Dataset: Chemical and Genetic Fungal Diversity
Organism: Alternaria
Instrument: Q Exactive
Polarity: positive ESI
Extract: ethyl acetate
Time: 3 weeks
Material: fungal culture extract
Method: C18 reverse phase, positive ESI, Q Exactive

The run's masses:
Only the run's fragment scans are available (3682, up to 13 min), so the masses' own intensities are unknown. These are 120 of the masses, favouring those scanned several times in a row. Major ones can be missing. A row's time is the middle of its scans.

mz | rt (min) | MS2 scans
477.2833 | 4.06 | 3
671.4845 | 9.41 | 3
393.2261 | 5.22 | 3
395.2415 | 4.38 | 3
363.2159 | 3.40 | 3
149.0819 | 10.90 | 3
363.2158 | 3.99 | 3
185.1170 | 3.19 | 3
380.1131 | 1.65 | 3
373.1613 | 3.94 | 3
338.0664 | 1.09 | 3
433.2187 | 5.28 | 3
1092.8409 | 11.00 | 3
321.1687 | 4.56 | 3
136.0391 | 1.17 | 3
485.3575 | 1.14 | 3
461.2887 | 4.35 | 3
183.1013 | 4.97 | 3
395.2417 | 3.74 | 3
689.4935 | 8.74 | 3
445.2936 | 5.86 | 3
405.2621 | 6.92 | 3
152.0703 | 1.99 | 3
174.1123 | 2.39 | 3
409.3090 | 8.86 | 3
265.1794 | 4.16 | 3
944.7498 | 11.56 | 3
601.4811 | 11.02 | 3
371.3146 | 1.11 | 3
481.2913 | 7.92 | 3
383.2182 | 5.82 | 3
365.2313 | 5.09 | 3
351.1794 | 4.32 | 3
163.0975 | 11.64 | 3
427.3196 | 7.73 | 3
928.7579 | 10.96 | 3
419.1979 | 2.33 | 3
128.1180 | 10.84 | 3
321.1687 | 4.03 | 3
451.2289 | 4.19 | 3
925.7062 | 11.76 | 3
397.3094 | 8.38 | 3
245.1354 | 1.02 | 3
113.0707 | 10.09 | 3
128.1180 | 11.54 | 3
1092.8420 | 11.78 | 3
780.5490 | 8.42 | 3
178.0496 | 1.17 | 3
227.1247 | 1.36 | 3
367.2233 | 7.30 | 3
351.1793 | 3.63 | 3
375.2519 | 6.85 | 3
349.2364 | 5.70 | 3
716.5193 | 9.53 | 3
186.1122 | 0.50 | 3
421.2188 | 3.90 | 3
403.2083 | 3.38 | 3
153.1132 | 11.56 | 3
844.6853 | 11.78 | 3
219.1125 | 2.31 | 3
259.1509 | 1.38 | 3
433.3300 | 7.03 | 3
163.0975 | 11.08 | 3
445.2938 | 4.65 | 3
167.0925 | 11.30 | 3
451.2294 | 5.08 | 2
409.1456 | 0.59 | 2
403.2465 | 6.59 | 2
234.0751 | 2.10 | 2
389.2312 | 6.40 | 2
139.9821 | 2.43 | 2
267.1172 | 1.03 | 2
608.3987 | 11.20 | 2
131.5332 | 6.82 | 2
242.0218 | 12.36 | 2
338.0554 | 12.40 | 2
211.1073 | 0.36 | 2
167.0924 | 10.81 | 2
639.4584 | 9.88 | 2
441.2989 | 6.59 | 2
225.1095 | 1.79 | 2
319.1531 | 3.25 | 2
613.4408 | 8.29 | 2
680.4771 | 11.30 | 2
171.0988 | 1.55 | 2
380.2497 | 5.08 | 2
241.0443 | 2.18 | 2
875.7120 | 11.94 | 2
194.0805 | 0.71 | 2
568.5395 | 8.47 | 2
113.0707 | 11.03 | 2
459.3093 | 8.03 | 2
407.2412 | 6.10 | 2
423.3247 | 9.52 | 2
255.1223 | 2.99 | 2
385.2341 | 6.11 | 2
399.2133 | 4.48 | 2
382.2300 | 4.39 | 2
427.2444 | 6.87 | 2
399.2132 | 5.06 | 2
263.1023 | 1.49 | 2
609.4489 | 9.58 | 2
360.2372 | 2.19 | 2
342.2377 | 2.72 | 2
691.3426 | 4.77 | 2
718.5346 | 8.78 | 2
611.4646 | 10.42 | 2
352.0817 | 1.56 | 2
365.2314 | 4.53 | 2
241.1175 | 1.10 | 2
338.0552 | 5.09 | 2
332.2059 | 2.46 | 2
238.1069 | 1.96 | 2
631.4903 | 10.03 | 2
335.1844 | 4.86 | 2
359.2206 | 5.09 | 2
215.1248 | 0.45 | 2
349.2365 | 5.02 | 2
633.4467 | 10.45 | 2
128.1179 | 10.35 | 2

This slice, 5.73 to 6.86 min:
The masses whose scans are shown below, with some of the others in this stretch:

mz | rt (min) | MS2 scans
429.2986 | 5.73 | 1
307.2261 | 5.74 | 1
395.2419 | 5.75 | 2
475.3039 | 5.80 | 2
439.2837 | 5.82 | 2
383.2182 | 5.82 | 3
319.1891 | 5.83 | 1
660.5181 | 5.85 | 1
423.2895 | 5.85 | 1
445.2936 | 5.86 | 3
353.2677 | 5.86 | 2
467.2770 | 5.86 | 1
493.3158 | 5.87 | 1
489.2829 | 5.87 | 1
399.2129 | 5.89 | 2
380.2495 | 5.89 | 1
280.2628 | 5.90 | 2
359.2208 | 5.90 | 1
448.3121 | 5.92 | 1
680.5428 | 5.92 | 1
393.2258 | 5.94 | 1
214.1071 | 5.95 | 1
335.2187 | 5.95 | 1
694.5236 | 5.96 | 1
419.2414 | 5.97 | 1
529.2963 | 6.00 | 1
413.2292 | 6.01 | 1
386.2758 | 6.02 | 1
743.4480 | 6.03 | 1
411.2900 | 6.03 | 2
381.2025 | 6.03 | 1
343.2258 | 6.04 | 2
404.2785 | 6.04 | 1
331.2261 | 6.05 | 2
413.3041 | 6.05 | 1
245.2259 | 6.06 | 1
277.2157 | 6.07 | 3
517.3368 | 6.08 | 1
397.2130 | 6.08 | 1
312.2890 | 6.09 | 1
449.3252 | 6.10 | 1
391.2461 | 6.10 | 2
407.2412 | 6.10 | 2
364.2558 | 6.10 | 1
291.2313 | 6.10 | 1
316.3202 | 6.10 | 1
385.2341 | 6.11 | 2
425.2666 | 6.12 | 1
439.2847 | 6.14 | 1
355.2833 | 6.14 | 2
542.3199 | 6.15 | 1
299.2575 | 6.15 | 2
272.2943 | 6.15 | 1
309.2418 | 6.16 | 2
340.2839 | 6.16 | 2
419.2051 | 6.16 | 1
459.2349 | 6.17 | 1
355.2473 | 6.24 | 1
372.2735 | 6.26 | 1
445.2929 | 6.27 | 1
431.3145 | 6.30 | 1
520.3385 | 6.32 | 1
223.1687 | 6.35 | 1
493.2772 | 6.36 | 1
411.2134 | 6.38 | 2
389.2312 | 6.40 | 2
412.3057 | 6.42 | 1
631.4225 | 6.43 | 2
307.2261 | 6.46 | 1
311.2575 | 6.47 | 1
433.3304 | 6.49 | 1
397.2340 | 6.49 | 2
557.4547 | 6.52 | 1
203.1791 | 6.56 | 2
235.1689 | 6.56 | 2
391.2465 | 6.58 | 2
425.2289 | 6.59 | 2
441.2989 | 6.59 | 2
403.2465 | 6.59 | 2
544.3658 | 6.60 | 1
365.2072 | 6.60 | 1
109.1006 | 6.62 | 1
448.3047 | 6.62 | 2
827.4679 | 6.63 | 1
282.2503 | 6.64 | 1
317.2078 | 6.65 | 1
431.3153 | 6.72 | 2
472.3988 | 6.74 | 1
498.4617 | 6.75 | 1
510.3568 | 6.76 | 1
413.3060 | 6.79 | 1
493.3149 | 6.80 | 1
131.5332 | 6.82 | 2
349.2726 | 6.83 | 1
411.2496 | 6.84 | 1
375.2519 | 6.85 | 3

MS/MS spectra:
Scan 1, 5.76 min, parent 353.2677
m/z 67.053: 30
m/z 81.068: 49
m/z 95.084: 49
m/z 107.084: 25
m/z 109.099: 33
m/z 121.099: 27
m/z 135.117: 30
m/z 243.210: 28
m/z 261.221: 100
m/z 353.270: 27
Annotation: Ion formula C21H37O4+; adduct and structure open. Likely class: Fatty Acyls.
Assigned peaks: m/z 135.117 C10H15+ | m/z 243.210 C18H27+ | m/z 261.221 C18H29O+ | m/z 353.270 C21H37O4+ (precursor)

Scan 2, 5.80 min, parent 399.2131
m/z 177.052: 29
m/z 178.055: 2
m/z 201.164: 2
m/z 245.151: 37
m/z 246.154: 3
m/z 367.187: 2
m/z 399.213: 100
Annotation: Ion C22H32NaO5+, likely [M+Na]+ of C22H32O5; structure open.
Assigned peaks: m/z 177.052 C8H10NaO3+ | m/z 201.164 C15H21+ | m/z 245.151 C14H22NaO2+ | m/z 367.187 C21H28NaO4+ | m/z 399.213 C22H32NaO5+ (precursor)

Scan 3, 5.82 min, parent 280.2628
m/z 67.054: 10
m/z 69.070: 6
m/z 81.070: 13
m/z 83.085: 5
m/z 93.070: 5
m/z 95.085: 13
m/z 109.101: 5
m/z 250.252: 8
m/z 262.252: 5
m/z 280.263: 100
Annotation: Ion formula C18H34NO+; adduct and structure open.
Assigned peaks: m/z 67.054 C5H7+ | m/z 69.070 C5H9+ | m/z 81.070 C6H9+ | m/z 83.085 C6H11+ | m/z 93.070 C7H9+ | m/z 95.085 C7H11+ | m/z 109.101 C8H13+ | m/z 250.252 C17H32N+ | m/z 262.252 C18H32N+ | m/z 280.263 C18H34NO+ (precursor)

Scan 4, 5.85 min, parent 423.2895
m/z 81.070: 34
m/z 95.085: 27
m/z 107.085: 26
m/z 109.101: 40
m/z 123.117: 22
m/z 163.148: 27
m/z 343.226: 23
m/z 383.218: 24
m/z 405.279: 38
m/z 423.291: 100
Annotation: Ion formula C28H39O3+; adduct and structure open.
Assigned peaks: m/z 81.070 C6H9+ | m/z 95.085 C7H11+ | m/z 107.085 C8H11+ | m/z 109.101 C8H13+ | m/z 123.117 C9H15+ | m/z 163.148 C12H19+ | m/z 343.226 C22H31O3+ | m/z 405.279 C28H37O2+ | m/z 423.291 C28H39O3+ (precursor)

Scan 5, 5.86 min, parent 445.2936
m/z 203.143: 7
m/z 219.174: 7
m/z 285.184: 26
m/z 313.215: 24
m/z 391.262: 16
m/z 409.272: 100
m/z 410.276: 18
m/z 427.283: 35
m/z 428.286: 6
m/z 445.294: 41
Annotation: Ion formula C27H41O5+; adduct and structure open.
Assigned peaks: m/z 203.143 C14H19O+ | m/z 219.174 C15H23O+ | m/z 285.184 C19H25O2+ | m/z 313.215 C21H29O2+ | m/z 391.262 C27H35O2+ | m/z 409.272 C27H37O3+ | m/z 427.283 C27H39O4+ | m/z 445.294 C27H41O5+ (precursor)

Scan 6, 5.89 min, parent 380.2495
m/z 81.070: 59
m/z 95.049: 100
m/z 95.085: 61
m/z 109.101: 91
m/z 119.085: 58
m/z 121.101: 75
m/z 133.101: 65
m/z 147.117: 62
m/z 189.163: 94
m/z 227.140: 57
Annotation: By mass alone: 119.085 C9H11+, 109.101 C8H13+, 95.085 C7H11+, 95.049 C6H7O+, 81.070 C6H9+.

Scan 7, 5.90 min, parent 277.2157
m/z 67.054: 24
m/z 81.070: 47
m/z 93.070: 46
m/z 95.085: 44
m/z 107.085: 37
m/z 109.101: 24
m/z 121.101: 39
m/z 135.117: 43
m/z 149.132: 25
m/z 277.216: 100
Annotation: Ion formula C18H29O2+; adduct and structure open.
Assigned peaks: m/z 67.054 C5H7+ | m/z 81.070 C6H9+ | m/z 93.070 C7H9+ | m/z 95.085 C7H11+ | m/z 107.085 C8H11+ | m/z 109.101 C8H13+ | m/z 135.117 C10H15+ | m/z 149.132 C11H17+ | m/z 277.216 C18H29O2+ (precursor)

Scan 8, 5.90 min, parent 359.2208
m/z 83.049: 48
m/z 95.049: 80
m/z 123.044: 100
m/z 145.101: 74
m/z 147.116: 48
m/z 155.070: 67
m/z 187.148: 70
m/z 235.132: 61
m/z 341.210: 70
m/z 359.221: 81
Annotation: Ion formula C22H31O4+; adduct and structure open.
Assigned peaks: m/z 83.049 C5H7O+ | m/z 95.049 C6H7O+ | m/z 123.044 C7H7O2+ | m/z 145.101 C11H13+ | m/z 155.070 C8H11O3+ | m/z 187.148 C14H19+ | m/z 235.132 C14H19O3+ | m/z 341.210 C22H29O3+ | m/z 359.221 C22H31O4+ (precursor)

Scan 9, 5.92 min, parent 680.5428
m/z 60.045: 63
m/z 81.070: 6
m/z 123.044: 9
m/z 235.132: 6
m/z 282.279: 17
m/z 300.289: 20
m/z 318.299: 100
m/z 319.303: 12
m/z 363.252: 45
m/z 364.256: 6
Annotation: By mass alone: 123.044 C7H7O2+, 81.070 C6H9+, 60.045 C2H6NO+. Formula candidates: C40H74NO7+ 0.34.

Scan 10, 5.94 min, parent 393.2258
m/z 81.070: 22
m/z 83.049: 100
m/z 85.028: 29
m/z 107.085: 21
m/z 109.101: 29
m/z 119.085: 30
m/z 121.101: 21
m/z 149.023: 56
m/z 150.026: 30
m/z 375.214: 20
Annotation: Ion C22H33O6+, likely [M+H]+ of C22H32O6; structure open.
Chance of each structure for C22H32O6 [M+H]+: 0.07 C=C1CCC2C(C)(CO)C(O)CCC2(C)C1CC(OC(C)=O)C1=CCOC1=O | 0.05 C=C1CCC2C(C)(CO)C(O)CCC2(C)C1CC=C1C(=O)OCC1OC(C)=O | 0.88 something else
Assigned peaks: m/z 81.070 C6H9+ | m/z 83.049 C5H7O+ | m/z 85.028 C4H5O2+ | m/z 107.085 C8H11+ | m/z 109.101 C8H13+ | m/z 119.085 C9H11+ | m/z 149.023 C8H5O3+

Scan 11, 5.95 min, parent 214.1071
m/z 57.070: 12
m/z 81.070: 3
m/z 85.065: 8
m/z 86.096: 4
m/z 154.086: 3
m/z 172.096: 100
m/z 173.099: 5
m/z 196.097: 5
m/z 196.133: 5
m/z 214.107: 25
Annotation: Ion formula C10H16NO4+; adduct and structure open. May be an in-source fragment.
Assigned peaks: m/z 57.070 C4H9+ | m/z 85.065 C5H9O+ | m/z 86.096 C5H12N+ | m/z 172.096 C8H14NO3+ | m/z 196.097 C10H14NO3+ | m/z 214.107 C10H16NO4+ (precursor)

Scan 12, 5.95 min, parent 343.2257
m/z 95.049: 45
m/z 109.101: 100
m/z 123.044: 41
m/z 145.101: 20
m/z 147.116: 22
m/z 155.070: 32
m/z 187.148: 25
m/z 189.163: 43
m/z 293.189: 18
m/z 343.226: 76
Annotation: Ion formula C22H31O3+; adduct and structure open. Likely class: Prenol lipids.
Assigned peaks: m/z 95.049 C6H7O+ | m/z 109.101 C8H13+ | m/z 123.044 C7H7O2+ | m/z 145.101 C11H13+ | m/z 155.070 C8H11O3+ | m/z 187.148 C14H19+ | m/z 189.163 C14H21+ | m/z 293.189 C21H25O+ | m/z 343.226 C22H31O3+ (precursor)

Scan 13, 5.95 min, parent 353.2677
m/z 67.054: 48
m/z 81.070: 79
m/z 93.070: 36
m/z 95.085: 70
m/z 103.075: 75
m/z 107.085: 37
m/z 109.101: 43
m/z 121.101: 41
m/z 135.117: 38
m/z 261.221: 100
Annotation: [M+H]+ of MG 18:3, C21H36O4.
Assigned peaks: m/z 67.054 C5H7+ | m/z 81.070 C6H9+ | m/z 93.070 C7H9+ | m/z 95.085 C7H11+ | m/z 103.075 C5H11O2+ | m/z 107.085 C8H11+ | m/z 109.101 C8H13+ | m/z 135.117 C10H15+ | m/z 261.221 C18H29O+

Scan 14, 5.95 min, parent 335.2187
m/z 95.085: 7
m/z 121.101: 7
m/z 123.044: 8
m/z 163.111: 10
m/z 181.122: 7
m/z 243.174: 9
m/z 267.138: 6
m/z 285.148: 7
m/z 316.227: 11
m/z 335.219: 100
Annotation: Ion C18H32NaO4+, likely [M+Na]+ of C18H32O4; structure open. This scan alone may not settle the call.
Assigned peaks: m/z 95.085 C7H11+ | m/z 123.044 C7H7O2+ | m/z 163.111 C11H15O+ | m/z 181.122 C11H17O2+ | m/z 243.174 C17H23O+ | m/z 335.219 C18H32NaO4+ (precursor)

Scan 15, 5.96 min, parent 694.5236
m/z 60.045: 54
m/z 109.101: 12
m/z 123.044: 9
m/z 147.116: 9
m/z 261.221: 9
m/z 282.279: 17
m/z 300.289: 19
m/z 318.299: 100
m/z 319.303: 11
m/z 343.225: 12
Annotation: Formula candidates: C40H72NO8+ 0.83. If right, neutral C40H71NO8, [M+H]+. Under C40H72NO8+: peaks explained: 343.225 C22H31O3+, 318.299 C18H40NO3+, 300.289 C18H38NO2+, 282.279 C18H36NO+, 261.221 C18H29O+, 123.044 C7H7O2+, 109.101 C8H13+, 60.045 C2H6NO+.

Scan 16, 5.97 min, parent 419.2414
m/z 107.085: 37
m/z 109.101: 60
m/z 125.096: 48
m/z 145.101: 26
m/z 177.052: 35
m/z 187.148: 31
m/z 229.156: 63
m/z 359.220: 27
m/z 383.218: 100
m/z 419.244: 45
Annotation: Ion formula C24H35O6+; adduct and structure open. This scan alone may not settle the call.
Assigned peaks: m/z 107.085 C8H11+ | m/z 109.101 C8H13+ | m/z 125.096 C8H13O+ | m/z 145.101 C11H13+ | m/z 187.148 C14H19+ | m/z 359.220 C22H31O4+ | m/z 419.244 C24H35O6+ (precursor)

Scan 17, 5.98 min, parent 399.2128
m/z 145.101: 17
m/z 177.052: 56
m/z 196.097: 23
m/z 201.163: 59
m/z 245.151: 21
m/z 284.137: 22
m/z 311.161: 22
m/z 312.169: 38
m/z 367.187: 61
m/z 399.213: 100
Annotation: Ion formula probably C22H32NaO5+.
Assigned peaks: m/z 145.101 C11H13+ | m/z 177.052 C8H10NaO3+ | m/z 201.163 C15H21+ | m/z 245.151 C14H22NaO2+ | m/z 284.137 C16H21NaO3+• | m/z 311.161 C18H24NaO3+ | m/z 312.169 C18H25NaO3+• | m/z 367.187 C21H28NaO4+ | m/z 399.213 C22H32NaO5+ (precursor)

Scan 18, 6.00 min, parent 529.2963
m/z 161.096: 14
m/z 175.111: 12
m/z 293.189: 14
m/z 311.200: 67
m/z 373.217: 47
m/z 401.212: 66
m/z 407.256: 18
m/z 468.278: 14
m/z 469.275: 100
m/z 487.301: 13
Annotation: Precursor loses C2H4O2 to 469.275.

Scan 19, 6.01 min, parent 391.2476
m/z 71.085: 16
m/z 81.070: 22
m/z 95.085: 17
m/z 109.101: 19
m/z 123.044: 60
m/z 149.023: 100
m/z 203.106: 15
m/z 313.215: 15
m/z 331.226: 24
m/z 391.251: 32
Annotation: Ion formula C23H35O5+; adduct and structure open.
Assigned peaks: m/z 71.085 C5H11+ | m/z 81.070 C6H9+ | m/z 95.085 C7H11+ | m/z 109.101 C8H13+ | m/z 123.044 C7H7O2+ | m/z 149.023 C8H5O3+ | m/z 203.106 C13H15O2+ | m/z 313.215 C21H29O2+ | m/z 331.226 C21H31O3+ | m/z 391.251 C23H35O5+ (precursor)

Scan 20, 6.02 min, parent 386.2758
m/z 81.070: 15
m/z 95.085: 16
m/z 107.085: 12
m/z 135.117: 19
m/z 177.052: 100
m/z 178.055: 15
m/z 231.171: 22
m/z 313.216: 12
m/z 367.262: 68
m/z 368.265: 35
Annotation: Ion formula probably C25H37O3+. What was isolated is the M+1 isotope of that ion.

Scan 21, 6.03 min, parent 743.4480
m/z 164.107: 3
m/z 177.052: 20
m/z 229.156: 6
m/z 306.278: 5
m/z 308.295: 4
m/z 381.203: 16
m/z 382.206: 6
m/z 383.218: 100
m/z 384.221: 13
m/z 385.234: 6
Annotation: Ion formula probably C44H64NaO8+.
Assigned peaks: m/z 177.052 C8H10NaO3+ | m/z 229.156 C14H22NaO+ | m/z 381.203 C22H30NaO4+ | m/z 383.218 C22H32NaO4+ | m/z 385.234 C22H34NaO4+

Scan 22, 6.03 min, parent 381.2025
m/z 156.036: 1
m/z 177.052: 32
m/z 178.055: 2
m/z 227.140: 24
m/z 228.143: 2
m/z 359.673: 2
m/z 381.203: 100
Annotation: Ion C22H30NaO4+, likely [M+Na]+ of C22H30O4; structure open.
Assigned peaks: m/z 177.052 C8H10NaO3+ | m/z 227.140 C14H20NaO+ | m/z 381.203 C22H30NaO4+ (precursor)

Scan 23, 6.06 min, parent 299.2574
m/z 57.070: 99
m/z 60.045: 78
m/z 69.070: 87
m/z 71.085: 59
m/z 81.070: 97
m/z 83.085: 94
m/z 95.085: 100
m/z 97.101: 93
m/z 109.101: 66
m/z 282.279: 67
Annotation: Ion C18H35O3+, likely [M+H]+ of C18H34O3; structure open.
Chance of each structure for C18H34O3 [M+H]+: 0.46 9-Oxooctadecanoic acid, CCCCCCCCCC(=O)CCCCCCCC(=O)O | 0.05 10-Oxooctadecanoic acid, CCCCCCCCC(=O)CCCCCCCCC(=O)O | 0.04 FA 18:1+1O, CCCCCCCCC1OC1CCCCCCCC(=O)O | 0.45 something else
Assigned peaks: m/z 57.070 C4H9+ | m/z 69.070 C5H9+ | m/z 71.085 C5H11+ | m/z 81.070 C6H9+ | m/z 83.085 C6H11+ | m/z 95.085 C7H11+ | m/z 97.101 C7H13+ | m/z 109.101 C8H13+

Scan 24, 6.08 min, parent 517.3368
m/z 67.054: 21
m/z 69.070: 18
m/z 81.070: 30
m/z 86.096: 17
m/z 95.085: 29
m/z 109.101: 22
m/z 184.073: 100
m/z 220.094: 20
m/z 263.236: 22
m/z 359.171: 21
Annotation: Ion formula probably C26H50N2O6P+.
Assigned peaks: m/z 67.054 C5H7+ | m/z 69.070 C5H9+ | m/z 81.070 C6H9+ | m/z 86.096 C5H12N+ | m/z 95.085 C7H11+ | m/z 109.101 C8H13+ | m/z 184.073 C5H15NO4P+ | m/z 263.236 C18H31O+ | m/z 359.171 C16H28N2O5P+

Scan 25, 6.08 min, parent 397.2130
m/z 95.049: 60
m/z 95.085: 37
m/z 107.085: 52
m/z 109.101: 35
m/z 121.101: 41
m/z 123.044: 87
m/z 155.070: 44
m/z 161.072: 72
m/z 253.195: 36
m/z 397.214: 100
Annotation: By mass alone: 155.070 C8H11O3+, 123.044 C7H7O2+, 109.101 C8H13+, 107.085 C8H11+, 95.085 C7H11+, 95.049 C6H7O+. Formula candidates: C21H34O5P+ 0.26.

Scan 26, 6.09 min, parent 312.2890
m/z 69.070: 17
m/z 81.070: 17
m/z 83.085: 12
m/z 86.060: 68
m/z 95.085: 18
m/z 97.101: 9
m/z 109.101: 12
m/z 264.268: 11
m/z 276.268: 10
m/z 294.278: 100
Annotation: Tentatively the lipid SPB 19:2;O2 (C19H37NO2, [M+H]+).
Assigned peaks: m/z 69.070 C5H9+ | m/z 81.070 C6H9+ | m/z 83.085 C6H11+ | m/z 86.060 C4H8NO+ | m/z 95.085 C7H11+ | m/z 97.101 C7H13+ | m/z 109.101 C8H13+ | m/z 264.268 C18H34N+ | m/z 276.268 C19H34N+ | m/z 294.278 C19H36NO+

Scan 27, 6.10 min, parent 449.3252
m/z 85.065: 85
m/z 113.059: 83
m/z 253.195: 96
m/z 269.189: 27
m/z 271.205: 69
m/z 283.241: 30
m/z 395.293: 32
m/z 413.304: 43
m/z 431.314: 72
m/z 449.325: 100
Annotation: Ion formula probably C27H45O5+.
Assigned peaks: m/z 85.065 C5H9O+ | m/z 113.059 C6H9O2+ | m/z 271.205 C19H27O+ | m/z 283.241 C21H31+ | m/z 395.293 C27H39O2+ | m/z 413.304 C27H41O3+ | m/z 431.314 C27H43O4+ | m/z 449.325 C27H45O5+ (precursor)

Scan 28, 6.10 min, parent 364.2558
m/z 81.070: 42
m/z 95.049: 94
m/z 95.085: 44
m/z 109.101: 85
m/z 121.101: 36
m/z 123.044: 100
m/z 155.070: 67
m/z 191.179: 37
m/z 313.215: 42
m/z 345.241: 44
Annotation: Ion formula probably C22H35O4+. What was isolated is the M+1 isotope of that ion.

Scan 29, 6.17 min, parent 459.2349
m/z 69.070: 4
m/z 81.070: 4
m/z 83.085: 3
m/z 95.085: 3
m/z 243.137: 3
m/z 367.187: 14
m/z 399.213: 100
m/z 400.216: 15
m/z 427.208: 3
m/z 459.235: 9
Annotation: Ion C24H36NaO7+, likely [M+Na]+ of C24H36O7; structure open.
Assigned peaks: m/z 367.187 C21H28NaO4+ | m/z 399.213 C22H32NaO5+ | m/z 459.235 C24H36NaO7+ (precursor)

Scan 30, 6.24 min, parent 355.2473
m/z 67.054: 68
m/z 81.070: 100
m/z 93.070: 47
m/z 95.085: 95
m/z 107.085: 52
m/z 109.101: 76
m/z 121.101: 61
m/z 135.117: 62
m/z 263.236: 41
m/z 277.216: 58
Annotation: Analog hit: bempedoic acid | CC(C)(CCCCCC(O)CCCCCC(C)(C)C(=O)O)C(=O)O | [M+H-2H2O]+ | delta +46.0055 | +CH2O2. That gives C20H35O5+. Treat the relationship as a lead only.
Assigned peaks: m/z 67.054 C5H7+ | m/z 81.070 C6H9+ | m/z 93.070 C7H9+ | m/z 95.085 C7H11+ | m/z 107.085 C8H11+ | m/z 109.101 C8H13+ | m/z 135.117 C10H15+ | m/z 263.236 C18H31O+ | m/z 277.216 C18H29O2+

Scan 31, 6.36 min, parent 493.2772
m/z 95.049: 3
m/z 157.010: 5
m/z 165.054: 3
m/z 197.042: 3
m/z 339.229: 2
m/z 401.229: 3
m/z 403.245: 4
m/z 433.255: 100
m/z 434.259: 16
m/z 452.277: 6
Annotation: Ion C25H42NaO8+, likely [M+Na]+ of C25H42O8; structure open.
Assigned peaks: m/z 157.010 C4H6NaO5+ | m/z 403.245 C22H36NaO5+ | m/z 433.255 C23H38NaO6+

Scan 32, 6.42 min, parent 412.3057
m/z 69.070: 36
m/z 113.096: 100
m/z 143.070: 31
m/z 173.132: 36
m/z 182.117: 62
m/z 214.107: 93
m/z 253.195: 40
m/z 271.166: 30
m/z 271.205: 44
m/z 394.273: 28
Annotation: Ion formula C23H42NO5+; adduct and structure open.
Assigned peaks: m/z 69.070 C5H9+ | m/z 113.096 C7H13O+ | m/z 143.070 C7H11O3+ | m/z 173.132 C13H17+ | m/z 182.117 C10H16NO2+ | m/z 214.107 C10H16NO4+

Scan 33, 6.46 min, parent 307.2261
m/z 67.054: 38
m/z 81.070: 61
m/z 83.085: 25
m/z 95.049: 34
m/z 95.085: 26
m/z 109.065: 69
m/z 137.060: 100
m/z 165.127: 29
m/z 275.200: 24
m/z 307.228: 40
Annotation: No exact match. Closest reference: 14-(hydroxymethyl)-5,9-dimethyltetracyclo[11.2.1.0,.0,]hexadecan-5-ol, CC1(O)CCCC2(C)C1CCC13CC(CO)C(CCC12)C3 ([M+H]+ 293.2475), shifted by +13.9793 (+O -H2). Likely C19H30O3, observed as [M+H]+. The link is tentative.
Assigned peaks: m/z 67.054 C5H7+ | m/z 81.070 C6H9+ | m/z 83.085 C6H11+ | m/z 95.049 C6H7O+ | m/z 95.085 C7H11+ | m/z 109.065 C7H9O+ | m/z 137.060 C8H9O2+ | m/z 307.228 C19H31O3+ (precursor)

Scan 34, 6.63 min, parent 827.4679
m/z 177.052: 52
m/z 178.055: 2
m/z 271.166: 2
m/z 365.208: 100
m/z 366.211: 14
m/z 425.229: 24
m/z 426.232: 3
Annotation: Ion formula C48H68NaO10+; adduct and structure open.
Assigned peaks: m/z 177.052 C8H10NaO3+ | m/z 365.208 C22H30NaO3+ | m/z 425.229 C24H34NaO5+

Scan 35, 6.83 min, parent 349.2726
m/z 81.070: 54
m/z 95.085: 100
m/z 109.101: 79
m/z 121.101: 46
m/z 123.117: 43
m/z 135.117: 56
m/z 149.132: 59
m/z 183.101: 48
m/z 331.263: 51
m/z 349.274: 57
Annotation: Ion formula C22H37O3+; adduct and structure open.
Assigned peaks: m/z 81.070 C6H9+ | m/z 95.085 C7H11+ | m/z 109.101 C8H13+ | m/z 123.117 C9H15+ | m/z 135.117 C10H15+ | m/z 149.132 C11H17+ | m/z 183.101 C10H15O3+ | m/z 331.263 C22H35O2+ | m/z 349.274 C22H37O3+ (precursor)

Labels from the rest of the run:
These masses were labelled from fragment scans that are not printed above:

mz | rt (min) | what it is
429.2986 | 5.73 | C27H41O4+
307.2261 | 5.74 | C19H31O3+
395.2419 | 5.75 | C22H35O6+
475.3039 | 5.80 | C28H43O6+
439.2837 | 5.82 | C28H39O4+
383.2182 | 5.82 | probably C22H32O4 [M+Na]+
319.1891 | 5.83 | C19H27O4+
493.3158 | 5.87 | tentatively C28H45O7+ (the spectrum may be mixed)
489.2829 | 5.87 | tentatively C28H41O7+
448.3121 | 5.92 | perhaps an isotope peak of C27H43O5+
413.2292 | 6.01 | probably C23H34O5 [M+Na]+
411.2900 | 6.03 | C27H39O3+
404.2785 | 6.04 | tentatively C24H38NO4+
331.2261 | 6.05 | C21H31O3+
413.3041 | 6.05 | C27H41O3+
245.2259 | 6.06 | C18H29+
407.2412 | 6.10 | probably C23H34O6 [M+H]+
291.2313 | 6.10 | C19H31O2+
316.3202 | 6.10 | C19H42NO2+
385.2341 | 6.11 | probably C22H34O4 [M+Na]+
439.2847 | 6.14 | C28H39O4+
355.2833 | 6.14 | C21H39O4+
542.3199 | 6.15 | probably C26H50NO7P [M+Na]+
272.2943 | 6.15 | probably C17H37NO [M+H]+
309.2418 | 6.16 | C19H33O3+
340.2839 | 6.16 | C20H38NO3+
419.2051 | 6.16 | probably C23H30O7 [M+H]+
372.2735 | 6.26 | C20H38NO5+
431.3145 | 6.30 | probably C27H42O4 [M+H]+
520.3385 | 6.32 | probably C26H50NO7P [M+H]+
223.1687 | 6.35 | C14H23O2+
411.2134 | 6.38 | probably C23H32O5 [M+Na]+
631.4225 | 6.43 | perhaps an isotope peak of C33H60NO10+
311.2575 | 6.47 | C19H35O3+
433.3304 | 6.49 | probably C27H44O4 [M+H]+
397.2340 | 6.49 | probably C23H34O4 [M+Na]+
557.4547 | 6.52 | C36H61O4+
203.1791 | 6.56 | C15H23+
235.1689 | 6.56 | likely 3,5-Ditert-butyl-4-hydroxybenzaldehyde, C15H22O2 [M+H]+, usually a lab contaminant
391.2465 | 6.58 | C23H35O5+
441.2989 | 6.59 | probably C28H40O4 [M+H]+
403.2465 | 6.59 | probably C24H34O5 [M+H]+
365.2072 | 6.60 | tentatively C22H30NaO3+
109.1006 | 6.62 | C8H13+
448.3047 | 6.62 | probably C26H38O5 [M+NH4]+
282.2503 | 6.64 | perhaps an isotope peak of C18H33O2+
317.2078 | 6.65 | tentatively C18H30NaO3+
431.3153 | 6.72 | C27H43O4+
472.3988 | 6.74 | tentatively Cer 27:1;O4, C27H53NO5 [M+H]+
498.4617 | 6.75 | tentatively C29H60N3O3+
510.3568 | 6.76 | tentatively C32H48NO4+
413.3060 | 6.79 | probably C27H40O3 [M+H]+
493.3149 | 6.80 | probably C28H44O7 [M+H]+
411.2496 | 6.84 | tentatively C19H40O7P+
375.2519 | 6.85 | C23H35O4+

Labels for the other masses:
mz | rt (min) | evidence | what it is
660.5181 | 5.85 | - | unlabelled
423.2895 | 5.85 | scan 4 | C28H39O3+
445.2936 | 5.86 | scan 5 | C27H41O5+
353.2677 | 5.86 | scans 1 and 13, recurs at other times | MG 18:3, C21H36O4 [M+H]+ (perhaps background, or a peak's tail)
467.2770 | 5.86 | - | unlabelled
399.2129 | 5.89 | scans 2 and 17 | probably C22H32O5 [M+Na]+
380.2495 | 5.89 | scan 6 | unlabelled
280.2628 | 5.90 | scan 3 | C18H34NO+
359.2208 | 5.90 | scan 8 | C22H31O4+
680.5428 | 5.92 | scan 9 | unlabelled
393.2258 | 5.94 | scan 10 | probably C22H32O6 [M+H]+
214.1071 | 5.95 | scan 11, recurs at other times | C10H16NO4+ (perhaps background, or a peak's tail)
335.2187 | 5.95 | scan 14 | probably C18H32O4 [M+Na]+
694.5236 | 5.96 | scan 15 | unlabelled
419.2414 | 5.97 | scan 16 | probably C24H35O6+
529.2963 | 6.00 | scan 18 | unlabelled
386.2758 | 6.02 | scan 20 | perhaps an isotope peak of C25H37O3+
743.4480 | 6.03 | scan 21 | tentatively C44H64NaO8+
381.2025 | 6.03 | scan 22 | probably C22H30O4 [M+Na]+
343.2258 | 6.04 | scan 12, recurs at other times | C22H31O3+ (perhaps background, or a peak's tail)
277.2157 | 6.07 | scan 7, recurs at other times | C18H29O2+ (perhaps background, or a peak's tail)
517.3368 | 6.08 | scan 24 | tentatively C26H50N2O6P+
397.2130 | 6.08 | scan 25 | unlabelled
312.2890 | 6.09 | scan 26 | tentatively SPB 19:2;O2, C19H37NO2 [M+H]+
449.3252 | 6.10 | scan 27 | tentatively C27H45O5+
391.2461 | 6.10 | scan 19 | C23H35O5+
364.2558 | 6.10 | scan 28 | perhaps an isotope peak of C22H35O4+
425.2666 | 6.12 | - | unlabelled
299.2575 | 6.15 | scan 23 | probably C18H34O3 [M+H]+
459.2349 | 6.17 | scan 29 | probably C24H36O7 [M+Na]+
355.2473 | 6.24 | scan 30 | C20H35O5+
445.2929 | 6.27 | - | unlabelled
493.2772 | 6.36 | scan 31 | probably C25H42O8 [M+Na]+
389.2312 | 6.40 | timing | probably [M+H]+ of the molecule that gives 411.2134 (C23H32O5)
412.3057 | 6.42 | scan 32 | C23H42NO5+
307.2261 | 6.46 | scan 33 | probably C19H30O3 [M+H]+
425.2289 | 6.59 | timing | probably [M+Na]+ of the molecule that gives 403.2465 (C24H34O5)
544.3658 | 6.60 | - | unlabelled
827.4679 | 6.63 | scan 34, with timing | probably [2M+Na]+ of the molecule that gives 403.2465 (C24H34O5)
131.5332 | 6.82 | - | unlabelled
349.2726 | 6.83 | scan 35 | C22H37O3+

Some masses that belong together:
- At 6.38 min, 2 masses probably come from one molecule, C23H32O5: 411.2134 [M+Na]+ and 389.2312 [M+H]+.
- At 6.59 min, 3 masses probably come from one molecule, C24H34O5: 403.2465 [M+H]+, 425.2289 [M+Na]+ and 827.4679 [2M+Na]+.